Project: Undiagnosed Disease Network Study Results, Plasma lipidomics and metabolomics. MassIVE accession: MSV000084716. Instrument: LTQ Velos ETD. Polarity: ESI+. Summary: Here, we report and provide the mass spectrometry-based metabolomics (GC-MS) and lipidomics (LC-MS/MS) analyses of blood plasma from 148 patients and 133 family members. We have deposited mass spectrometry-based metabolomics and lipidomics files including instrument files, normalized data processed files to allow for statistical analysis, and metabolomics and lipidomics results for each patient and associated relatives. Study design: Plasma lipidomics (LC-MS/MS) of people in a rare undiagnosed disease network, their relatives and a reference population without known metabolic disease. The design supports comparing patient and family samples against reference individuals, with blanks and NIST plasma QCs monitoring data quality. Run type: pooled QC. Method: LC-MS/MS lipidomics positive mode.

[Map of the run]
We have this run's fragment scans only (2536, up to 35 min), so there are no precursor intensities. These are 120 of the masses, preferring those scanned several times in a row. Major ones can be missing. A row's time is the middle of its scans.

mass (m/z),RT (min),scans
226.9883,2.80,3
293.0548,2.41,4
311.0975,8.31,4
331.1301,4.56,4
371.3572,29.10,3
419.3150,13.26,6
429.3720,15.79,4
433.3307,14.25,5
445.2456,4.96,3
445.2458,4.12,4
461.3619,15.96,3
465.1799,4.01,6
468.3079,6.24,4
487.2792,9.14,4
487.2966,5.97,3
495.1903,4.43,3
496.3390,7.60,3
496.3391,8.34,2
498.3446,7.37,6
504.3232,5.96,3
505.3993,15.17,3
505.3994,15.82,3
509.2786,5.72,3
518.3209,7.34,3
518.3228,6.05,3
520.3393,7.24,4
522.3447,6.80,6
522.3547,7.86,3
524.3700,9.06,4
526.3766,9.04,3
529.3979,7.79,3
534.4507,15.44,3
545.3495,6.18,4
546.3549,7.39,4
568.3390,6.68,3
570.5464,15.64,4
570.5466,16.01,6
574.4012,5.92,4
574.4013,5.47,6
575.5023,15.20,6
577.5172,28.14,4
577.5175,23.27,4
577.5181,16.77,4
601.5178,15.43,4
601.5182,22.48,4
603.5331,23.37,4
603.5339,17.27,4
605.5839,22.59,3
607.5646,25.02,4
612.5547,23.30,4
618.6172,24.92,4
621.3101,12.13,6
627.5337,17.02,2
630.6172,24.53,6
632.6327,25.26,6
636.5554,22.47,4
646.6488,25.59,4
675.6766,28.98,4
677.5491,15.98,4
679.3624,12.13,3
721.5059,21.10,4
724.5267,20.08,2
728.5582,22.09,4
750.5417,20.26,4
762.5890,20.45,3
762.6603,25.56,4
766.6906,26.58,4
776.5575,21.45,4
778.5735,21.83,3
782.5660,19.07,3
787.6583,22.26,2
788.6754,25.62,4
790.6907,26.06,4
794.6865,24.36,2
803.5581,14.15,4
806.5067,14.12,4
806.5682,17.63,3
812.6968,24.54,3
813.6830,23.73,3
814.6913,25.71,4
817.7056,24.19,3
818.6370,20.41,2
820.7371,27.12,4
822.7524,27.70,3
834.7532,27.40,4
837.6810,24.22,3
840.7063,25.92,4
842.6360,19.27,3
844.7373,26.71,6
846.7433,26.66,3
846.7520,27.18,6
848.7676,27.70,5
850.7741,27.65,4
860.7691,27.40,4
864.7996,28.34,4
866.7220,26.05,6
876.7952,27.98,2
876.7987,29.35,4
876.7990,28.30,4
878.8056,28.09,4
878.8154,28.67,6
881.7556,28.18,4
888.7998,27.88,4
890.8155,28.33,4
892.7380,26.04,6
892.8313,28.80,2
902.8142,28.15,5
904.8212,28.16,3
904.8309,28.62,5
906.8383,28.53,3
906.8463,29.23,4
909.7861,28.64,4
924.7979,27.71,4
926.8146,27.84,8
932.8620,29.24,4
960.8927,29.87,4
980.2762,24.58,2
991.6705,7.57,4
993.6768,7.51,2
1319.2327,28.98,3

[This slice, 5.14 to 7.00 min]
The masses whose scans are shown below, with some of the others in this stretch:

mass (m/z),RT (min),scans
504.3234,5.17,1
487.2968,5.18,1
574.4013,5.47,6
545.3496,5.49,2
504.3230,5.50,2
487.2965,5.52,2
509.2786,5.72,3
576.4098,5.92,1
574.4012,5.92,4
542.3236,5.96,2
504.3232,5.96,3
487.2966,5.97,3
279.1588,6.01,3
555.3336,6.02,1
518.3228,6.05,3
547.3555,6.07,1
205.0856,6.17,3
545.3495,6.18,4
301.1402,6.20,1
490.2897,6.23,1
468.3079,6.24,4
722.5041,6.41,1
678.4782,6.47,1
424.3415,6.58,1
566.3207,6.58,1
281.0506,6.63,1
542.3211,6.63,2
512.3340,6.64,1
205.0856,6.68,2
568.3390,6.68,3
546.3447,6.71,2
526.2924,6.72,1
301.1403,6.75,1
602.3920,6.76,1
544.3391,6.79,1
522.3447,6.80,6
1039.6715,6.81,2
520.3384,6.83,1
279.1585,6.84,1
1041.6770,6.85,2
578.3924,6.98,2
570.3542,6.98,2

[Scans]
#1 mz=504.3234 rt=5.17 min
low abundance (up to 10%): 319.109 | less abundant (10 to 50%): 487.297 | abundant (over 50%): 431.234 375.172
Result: Best ion formula, uncertain: C29H47NO4P+. Estimated probability 0.59.
Annotated peaks:
  m/z 319.109 C17H20O4P+ (loss of C12H27N)
  m/z 375.172 C21H28O4P+ (loss of C8H19N)
  m/z 431.234 C25H36O4P+ (loss of C4H11N)
  m/z 487.297 C29H44O4P+ (loss of NH3)
Candidates for C29H43O4P [M+NH4]+, with the chance of each:
  CC(C)(C)c1cc2c(c(C(C)(C)C)c1)OP(=O)(O)Oc1c(cc(C(C)(C)C)cc1C(C)(C)C)C2: 0.47
  something else: 0.53

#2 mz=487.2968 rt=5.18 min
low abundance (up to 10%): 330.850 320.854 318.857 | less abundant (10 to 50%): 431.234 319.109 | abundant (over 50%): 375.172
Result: [M+H]+ of C29H43O4P; best candidate, uncertain: CC(C)(C)c1cc2c(c(C(C)(C)C)c1)OP(=O)(O)Oc1c(cc(C(C)(C)C)cc1C(C)(C)C)C2. Estimated probability 0.52. Class: Organic phosphoric acids and derivatives.
Annotated peaks:
  m/z 319.109 C17H20O4P+ (loss of C12H24)
  m/z 375.172 C21H28O4P+ (loss of C8H16)
  m/z 431.234 C25H36O4P+ (loss of C4H8)
Candidates for C29H43O4P [M+H]+, with the chance of each:
  CC(C)(C)c1cc2c(c(C(C)(C)C)c1)OP(=O)(O)Oc1c(cc(C(C)(C)C)cc1C(C)(C)C)C2: 0.52
  something else: 0.48

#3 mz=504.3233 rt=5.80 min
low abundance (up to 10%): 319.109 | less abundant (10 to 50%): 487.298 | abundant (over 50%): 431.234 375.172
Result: Best ion formula, uncertain: C29H47NO4P+. Estimated probability 0.59.
Annotated peaks:
  m/z 319.109 C17H20O4P+ (loss of C12H27N)
  m/z 375.172 C21H28O4P+ (loss of C8H19N)
  m/z 431.234 C25H36O4P+ (loss of C4H11N)
  m/z 487.298 C29H44O4P+ (loss of NH3)
Candidates for C29H43O4P [M+NH4]+, with the chance of each:
  CC(C)(C)c1cc2c(c(C(C)(C)C)c1)OP(=O)(O)Oc1c(cc(C(C)(C)C)cc1C(C)(C)C)C2: 0.47
  something else: 0.53

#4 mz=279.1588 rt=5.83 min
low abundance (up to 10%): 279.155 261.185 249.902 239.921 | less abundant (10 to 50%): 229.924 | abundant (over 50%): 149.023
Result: Ion C16H23O4+, likely [M+H]+ of C16H22O4; structure open. Estimated probability 0.85. Class: Benzene and substituted derivatives. This scan alone may not settle the call.
Annotated peaks:
  m/z 149.023 C8H5O3+ (loss of C8H18O)
Candidates for C16H22O4 [M+H]+, with the chance of each:
  Dibutyl phthalate, CCCCOC(=O)c1ccccc1C(=O)OCCCC: 0.27
  Octyl hydrogen phthalate, CCCCCCCCOC(=O)c1ccccc1C(=O)O: 0.08
  Diisobutyl phthalate, CC(C)COC(=O)c1ccccc1C(=O)OCC(C)C: 0.07
  MEHP, CCCCC(CC)COC(=O)c1ccccc1C(=O)O: 0.07
  something else: 0.51

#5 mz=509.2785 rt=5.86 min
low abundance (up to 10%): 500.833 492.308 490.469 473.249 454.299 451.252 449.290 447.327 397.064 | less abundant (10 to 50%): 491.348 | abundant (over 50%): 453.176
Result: Composition C29H43NaO4P+; not identified further. This ion alone may not settle the call. Some main peaks are unassigned, so the spectrum may be mixed.

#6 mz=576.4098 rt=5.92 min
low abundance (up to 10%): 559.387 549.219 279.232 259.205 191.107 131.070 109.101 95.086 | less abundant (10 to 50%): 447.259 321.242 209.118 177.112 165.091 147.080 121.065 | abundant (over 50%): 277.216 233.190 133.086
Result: [M+NH4]+ of C30H54O9; best candidate, uncertain: Anapoe-X-114, CC(C)(C)CC(C)(C)c1ccc(OCCOCCOCCOCCOCCOCCOCCOCCO)cc1. Estimated probability 0.61. Class: Benzene and substituted derivatives.
Annotated peaks:
  m/z 95.086 C7H11+
  m/z 109.101 C8H13+
  m/z 121.065 C8H9O+
  m/z 131.070 C6H11O3+
  m/z 133.086 C6H13O3+
  m/z 147.080 C10H11O+
  m/z 165.091 C10H13O2+
  m/z 177.112 C8H17O4+
  m/z 191.107 C12H15O2+
  m/z 209.118 C12H17O3+
  m/z 233.190 C16H25O+
  m/z 259.205 C18H27O+
  m/z 277.216 C18H29O2+
  m/z 279.232 C18H31O2+
  m/z 447.259 C22H39O9+ (loss of C8H19N)
Candidates for C30H54O9 [M+NH4]+, with the chance of each:
  Anapoe-X-114, CC(C)(C)CC(C)(C)c1ccc(OCCOCCOCCOCCOCCOCCOCCOCCO)cc1: 0.61
  something else: 0.39

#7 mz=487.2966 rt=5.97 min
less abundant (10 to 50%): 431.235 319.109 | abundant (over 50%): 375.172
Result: [M+H]+ of C29H43O4P; best candidate, uncertain: CC(C)(C)c1cc2c(c(C(C)(C)C)c1)OP(=O)(O)Oc1c(cc(C(C)(C)C)cc1C(C)(C)C)C2. Estimated probability 0.54. Class: Organic phosphoric acids and derivatives.
Annotated peaks:
  m/z 319.109 C17H20O4P+ (loss of C12H24)
  m/z 375.172 C21H28O4P+ (loss of C8H16)
  m/z 431.235 C25H36O4P+ (loss of C4H8)
Candidates for C29H43O4P [M+H]+, with the chance of each:
  CC(C)(C)c1cc2c(c(C(C)(C)C)c1)OP(=O)(O)Oc1c(cc(C(C)(C)C)cc1C(C)(C)C)C2: 0.54
  CC(C)(C)c1ccc2c(C(C)(C)C)c1Cc1c(C(C)(C)C)ccc(c1C(C)(C)C)OP(=O)(O)O2: 0.04
  COP1(=O)Oc2c(cc(C(C)(C)C)cc2C(C)(C)C)-c2cc(C(C)(C)C)cc(C(C)(C)C)c2O1: 0.04
  CC(C)(C)c1cc2c(c(C(C)(C)C)c1)Cc1c(cc(C(C)(C)C)cc1C(C)(C)C)OP(=O)(O)O2: 0.04
  something else: 0.34

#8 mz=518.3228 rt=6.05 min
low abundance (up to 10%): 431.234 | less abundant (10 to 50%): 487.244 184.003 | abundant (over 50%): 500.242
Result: Composition C26H49NO7P+; not identified further. This scan alone may not settle the call. Some main peaks are unassigned, so the spectrum may be mixed.

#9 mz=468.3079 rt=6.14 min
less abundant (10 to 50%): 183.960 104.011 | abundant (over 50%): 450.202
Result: Composition C22H47NO7P+; not identified further. This scan alone may not settle the call. Some main peaks are unassigned, so the spectrum may be mixed.

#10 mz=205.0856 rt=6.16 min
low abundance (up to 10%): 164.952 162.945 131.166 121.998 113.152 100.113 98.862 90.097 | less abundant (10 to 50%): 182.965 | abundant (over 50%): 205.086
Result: Best ion formula, uncertain: C12H13O3+. This scan alone may not settle the call.

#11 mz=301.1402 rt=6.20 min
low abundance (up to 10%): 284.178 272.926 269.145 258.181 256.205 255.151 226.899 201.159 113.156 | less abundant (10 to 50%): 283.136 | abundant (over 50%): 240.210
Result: Composition C16H22NaO4+; not identified further. This ion alone may not settle the call. Some main peaks are unassigned, so the spectrum may be mixed.

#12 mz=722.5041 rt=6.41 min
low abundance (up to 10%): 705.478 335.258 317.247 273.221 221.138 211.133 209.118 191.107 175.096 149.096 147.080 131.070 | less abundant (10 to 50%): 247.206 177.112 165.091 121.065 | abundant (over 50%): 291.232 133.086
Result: [M+NH4]+ of C37H68O12; a weak lead is CCCCCCCCCc1ccc(OCCOCCOCCOCCOCCOCCOCCOCCOCCOCCOCCO)cc1 or something close to it. Estimated probability 0.53. Class: Phenol ethers.
Annotated peaks:
  m/z 121.065 C8H9O+
  m/z 131.070 C6H11O3+
  m/z 133.086 C6H13O3+
  m/z 147.080 C10H11O+
  m/z 149.096 C10H13O+
  m/z 165.091 C10H13O2+
  m/z 175.096 C8H15O4+
  m/z 177.112 C8H17O4+
  m/z 191.107 C12H15O2+
  m/z 209.118 C12H17O3+
  m/z 211.133 C12H19O3+
  m/z 221.138 C10H21O5+
  m/z 247.206 C17H27O+
  m/z 273.221 C19H29O+
  m/z 291.232 C19H31O2+
  m/z 317.247 C21H33O2+
  m/z 335.258 C21H35O3+
  m/z 705.478 C37H69O12+ (loss of NH3)
Candidates for C37H68O12 [M+NH4]+, with the chance of each:
  CCCCCCCCCc1ccc(OCCOCCOCCOCCOCCOCCOCCOCCOCCOCCOCCO)cc1: 0.39
  CCCCCCC(C)(C)c1ccc(OCCOCCOCCOCCOCCOCCOCCOCCOCCOCCOCCO)cc1: 0.05
  CCC(C)CCC(CC)c1ccc(OCCOCCOCCOCCOCCOCCOCCOCCOCCOCCOCCO)cc1: 0.05
  CCCCCC(C)(CC)c1ccc(OCCOCCOCCOCCOCCOCCOCCOCCOCCOCCOCCO)cc1: 0.04
  something else: 0.47

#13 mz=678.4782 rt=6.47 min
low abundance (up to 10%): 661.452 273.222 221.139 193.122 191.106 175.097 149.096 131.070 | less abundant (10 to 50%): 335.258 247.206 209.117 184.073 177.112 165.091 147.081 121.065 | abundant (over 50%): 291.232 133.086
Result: [M+NH4]+ of C35H64O11; a weak lead is CCCCCCCCCc1ccc(OCCOCCOCCOCCOCCOCCOCCOCCOCCOCCO)cc1 or something close to it. Estimated probability 0.53. Class: Phenol ethers.
Annotated peaks:
  m/z 121.065 C8H9O+
  m/z 131.070 C6H11O3+
  m/z 133.086 C6H13O3+
  m/z 147.081 C10H11O+
  m/z 149.096 C10H13O+
  m/z 165.091 C10H13O2+
  m/z 175.097 C8H15O4+
  m/z 177.112 C8H17O4+
  m/z 191.106 C12H15O2+
  m/z 209.117 C12H17O3+
  m/z 221.139 C10H21O5+
  m/z 247.206 C17H27O+
  m/z 273.222 C19H29O+
  m/z 291.232 C19H31O2+
  m/z 335.258 C21H35O3+
  m/z 661.452 C35H65O11+ (loss of NH3)
Candidates for C35H64O11 [M+NH4]+, with the chance of each:
  CCCCCCCCCc1ccc(OCCOCCOCCOCCOCCOCCOCCOCCOCCOCCO)cc1: 0.34
  CC(C)CC(C)CC(C)c1ccc(OCCOCCOCCOCCOCCOCCOCCOCCOCCOCCO)cc1: 0.06
  CCC(C)CCC(CC)c1ccc(OCCOCCOCCOCCOCCOCCOCCOCCOCCOCCO)cc1: 0.06
  CCCCCCC(C)(C)c1ccc(OCCOCCOCCOCCOCCOCCOCCOCCOCCOCCO)cc1: 0.04
  CC(C)CCCCCCc1ccc(OCCOCCOCCOCCOCCOCCOCCOCCOCCOCCO)cc1: 0.03
  something else: 0.47

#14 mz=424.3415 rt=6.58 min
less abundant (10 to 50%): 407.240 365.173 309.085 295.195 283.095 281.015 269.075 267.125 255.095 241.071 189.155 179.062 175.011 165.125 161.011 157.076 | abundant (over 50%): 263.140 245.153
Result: Best ion formula, uncertain: C25H46NO4+. This scan alone may not settle the call. Some main peaks are unassigned, so the spectrum may be mixed.

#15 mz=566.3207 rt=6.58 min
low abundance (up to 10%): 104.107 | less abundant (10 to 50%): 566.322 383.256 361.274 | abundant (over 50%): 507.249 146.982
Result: Probably LPC 20:4, C28H50NO7P, as [M+Na]+. Estimated probability 0.85.
Annotated peaks:
  m/z 104.107 C5H14NO+
  m/z 146.982 C2H5NaO4P+
  m/z 361.274 C23H37O3+
  m/z 507.249 C25H41NaO7P+ (loss of C3H9N)
  m/z 566.322 C28H50NNaO7P+ precursor

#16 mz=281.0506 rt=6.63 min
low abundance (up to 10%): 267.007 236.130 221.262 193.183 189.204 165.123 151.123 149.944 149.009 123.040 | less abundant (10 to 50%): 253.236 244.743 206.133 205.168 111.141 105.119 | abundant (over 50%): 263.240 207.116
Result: No annotation.

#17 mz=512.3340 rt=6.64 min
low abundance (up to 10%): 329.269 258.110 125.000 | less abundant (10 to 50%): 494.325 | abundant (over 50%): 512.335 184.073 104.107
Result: Tentatively the lipid LPC 16:0;O (C24H50NO8P, [M+H]+). Estimated probability 0.97.
Annotated peaks:
  m/z 104.107 C5H14NO+
  m/z 184.073 C5H15NO4P+
  m/z 258.110 C8H21NO6P+
  m/z 494.325 C24H49NO7P+ (loss of H2O)
  m/z 512.335 C24H51NO8P+ precursor

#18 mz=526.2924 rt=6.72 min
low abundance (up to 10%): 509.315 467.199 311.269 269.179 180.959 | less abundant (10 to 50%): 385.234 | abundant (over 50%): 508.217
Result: Best ion formula, uncertain: C27H45NO7P+. This scan alone may not settle the call. Some main peaks are unassigned, so the spectrum may be mixed.

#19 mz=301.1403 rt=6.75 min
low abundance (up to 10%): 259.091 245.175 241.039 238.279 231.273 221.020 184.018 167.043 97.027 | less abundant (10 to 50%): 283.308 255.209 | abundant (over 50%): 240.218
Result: Best ion formula, uncertain: C16H22NaO4+. This scan alone may not settle the call. Some main peaks are unassigned, so the spectrum may be mixed.

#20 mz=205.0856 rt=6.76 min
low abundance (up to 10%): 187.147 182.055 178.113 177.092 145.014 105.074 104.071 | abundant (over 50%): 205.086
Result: Best ion formula, uncertain: C12H13O3+. This scan alone may not settle the call.

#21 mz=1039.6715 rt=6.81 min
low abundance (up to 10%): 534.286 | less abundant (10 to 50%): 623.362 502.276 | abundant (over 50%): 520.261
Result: Best ion formula, uncertain: C52H101N2O14P2+. This scan alone may not settle the call. Some main peaks are unassigned, so the spectrum may be mixed.

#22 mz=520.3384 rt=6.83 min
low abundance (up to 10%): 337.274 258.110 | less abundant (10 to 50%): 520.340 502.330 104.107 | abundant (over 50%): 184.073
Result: Lipid: LPC 18:2 (C26H50NO7P, [M+H]+).
Annotated peaks:
  m/z 104.107 C5H14NO+
  m/z 184.073 C5H15NO4P+
  m/z 502.330 C26H49NO6P+ (loss of H2O)
  m/z 520.340 C26H51NO7P+ precursor

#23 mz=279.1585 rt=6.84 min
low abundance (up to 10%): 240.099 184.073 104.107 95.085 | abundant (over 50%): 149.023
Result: [M+H]+ of C16H22O4; a weak lead is Dibutyl phthalate, CCCCOC(=O)c1ccccc1C(=O)OCCCC or something close to it. Estimated probability 0.51. Class: Benzene and substituted derivatives.
Annotated peaks:
  m/z 149.023 C8H5O3+ (loss of C8H18O)

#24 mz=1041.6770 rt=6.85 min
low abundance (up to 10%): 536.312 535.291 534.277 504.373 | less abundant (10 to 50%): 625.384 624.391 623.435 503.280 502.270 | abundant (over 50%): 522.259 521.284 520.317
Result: Best ion formula, uncertain: C52H101N2O14P2+. What was isolated is the M+2 isotope of that ion.

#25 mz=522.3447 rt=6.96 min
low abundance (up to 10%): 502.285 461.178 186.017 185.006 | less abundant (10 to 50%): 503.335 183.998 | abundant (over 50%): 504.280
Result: Best ion formula, uncertain: C26H51NO7P+. What was isolated is the M+2 isotope of that ion.

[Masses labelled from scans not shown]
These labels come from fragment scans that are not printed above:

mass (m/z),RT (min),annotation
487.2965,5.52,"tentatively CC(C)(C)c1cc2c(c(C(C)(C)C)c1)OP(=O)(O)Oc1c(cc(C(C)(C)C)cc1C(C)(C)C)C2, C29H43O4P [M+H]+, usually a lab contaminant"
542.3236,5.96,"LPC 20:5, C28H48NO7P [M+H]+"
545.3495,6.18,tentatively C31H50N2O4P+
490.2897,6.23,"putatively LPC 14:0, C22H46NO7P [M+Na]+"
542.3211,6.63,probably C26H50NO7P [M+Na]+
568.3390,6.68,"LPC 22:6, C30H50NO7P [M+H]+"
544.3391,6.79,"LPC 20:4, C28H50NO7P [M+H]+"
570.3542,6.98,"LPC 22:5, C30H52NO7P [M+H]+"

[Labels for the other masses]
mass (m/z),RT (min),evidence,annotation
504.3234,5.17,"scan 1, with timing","probably [M+NH4]+ of the molecule that gives 487.2968 (C29H43O4P), usually a lab contaminant"
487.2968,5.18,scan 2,"tentatively CC(C)(C)c1cc2c(c(C(C)(C)C)c1)OP(=O)(O)Oc1c(cc(C(C)(C)C)cc1C(C)(C)C)C2, C29H43O4P [M+H]+, usually a lab contaminant"
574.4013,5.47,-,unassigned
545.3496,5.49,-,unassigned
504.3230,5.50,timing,"probably [M+NH4]+ of the molecule that gives 487.2965 (C29H43O4P), usually a lab contaminant"
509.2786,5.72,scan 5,probably C29H43NaO4P+ (the spectrum may be mixed)
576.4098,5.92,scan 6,"tentatively Anapoe-X-114, C30H54O9 [M+NH4]+, usually a lab contaminant"
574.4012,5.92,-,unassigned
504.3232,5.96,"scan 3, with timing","probably [M+NH4]+ of the molecule that gives 487.2966 (C29H43O4P), usually a lab contaminant"
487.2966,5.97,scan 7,"tentatively CC(C)(C)c1cc2c(c(C(C)(C)C)c1)OP(=O)(O)Oc1c(cc(C(C)(C)C)cc1C(C)(C)C)C2, C29H43O4P [M+H]+, usually a lab contaminant"
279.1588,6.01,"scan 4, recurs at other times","probably C16H22O4 [M+H]+ (perhaps background, or a peak's tail)"
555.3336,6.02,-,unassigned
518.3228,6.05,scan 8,probably C26H49NO7P+ (the spectrum may be mixed)
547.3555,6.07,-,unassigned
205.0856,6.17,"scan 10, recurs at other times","tentatively C12H13O3+ (perhaps background, or a peak's tail)"
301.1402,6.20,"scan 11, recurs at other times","probably C16H22NaO4+ (the spectrum may be mixed) (perhaps background, or a peak's tail)"
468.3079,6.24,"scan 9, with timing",probably [M+H]+ of the molecule that gives 490.2897 (putatively LPC 14:0)
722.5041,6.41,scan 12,"tentatively CCCCCCCCCc1ccc(OCCOCCOCCOCCOCCOCCOCCOCCOCCOCCOCCO)cc1 or an isomer, C37H68O12 [M+NH4]+, usually a lab contaminant"
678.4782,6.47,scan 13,"tentatively CCCCCCCCCc1ccc(OCCOCCOCCOCCOCCOCCOCCOCCOCCOCCO)cc1 or an isomer, C35H64O11 [M+NH4]+, usually a lab contaminant"
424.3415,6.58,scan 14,tentatively C25H46NO4+ (the spectrum may be mixed)
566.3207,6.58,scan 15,"likely LPC 20:4, C28H50NO7P [M+Na]+"
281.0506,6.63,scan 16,unassigned
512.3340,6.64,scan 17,"tentatively LPC 16:0;O, C24H50NO8P [M+H]+"
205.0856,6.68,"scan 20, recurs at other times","tentatively C12H13O3+ (perhaps background, or a peak's tail)"
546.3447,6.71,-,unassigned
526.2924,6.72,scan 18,tentatively C27H45NO7P+ (the spectrum may be mixed)
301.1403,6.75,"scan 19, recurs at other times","tentatively C16H22NaO4+ (the spectrum may be mixed) (perhaps background, or a peak's tail)"
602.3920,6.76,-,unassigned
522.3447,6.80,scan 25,perhaps an isotope peak of C26H51NO7P+
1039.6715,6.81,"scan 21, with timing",probably [2M+H]+ of the molecule that gives 520.3384 (LPC 18:2)
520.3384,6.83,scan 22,"LPC 18:2, C26H50NO7P [M+H]+"
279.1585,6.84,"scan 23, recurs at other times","tentatively Dibutyl phthalate or an isomer, C16H22O4 [M+H]+, usually a lab contaminant (perhaps background, or a peak's tail)"
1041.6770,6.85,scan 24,perhaps an isotope peak of C52H101N2O14P2+
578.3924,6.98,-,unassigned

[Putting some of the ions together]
- At 5.18 min, 2 masses probably come from one molecule, tentatively CC(C)(C)c1cc2c(c(C(C)(C)C)c1)OP(=O)(O)Oc1c(cc(C(C)(C)C)cc1C(C)(C)C)C2 (C29H43O4P), usually a lab contaminant: 487.2968 [M+H]+ and 504.3234 [M+NH4]+.
- At 5.52 min, 2 masses probably come from one molecule, tentatively CC(C)(C)c1cc2c(c(C(C)(C)C)c1)OP(=O)(O)Oc1c(cc(C(C)(C)C)cc1C(C)(C)C)C2 (C29H43O4P), usually a lab contaminant: 487.2965 [M+H]+ and 504.3230 [M+NH4]+.
- At 5.97 min, 2 masses probably come from one molecule, tentatively CC(C)(C)c1cc2c(c(C(C)(C)C)c1)OP(=O)(O)Oc1c(cc(C(C)(C)C)cc1C(C)(C)C)C2 (C29H43O4P), usually a lab contaminant: 487.2966 [M+H]+ and 504.3232 [M+NH4]+.
- At 6.23 min, 2 masses probably come from one molecule, putatively LPC 14:0 (C22H46NO7P): 490.2897 [M+Na]+ and 468.3079 [M+H]+.
- At 6.83 min, 2 masses probably come from one molecule, LPC 18:2 (C26H50NO7P): 520.3384 [M+H]+ and 1039.6715 [2M+H]+.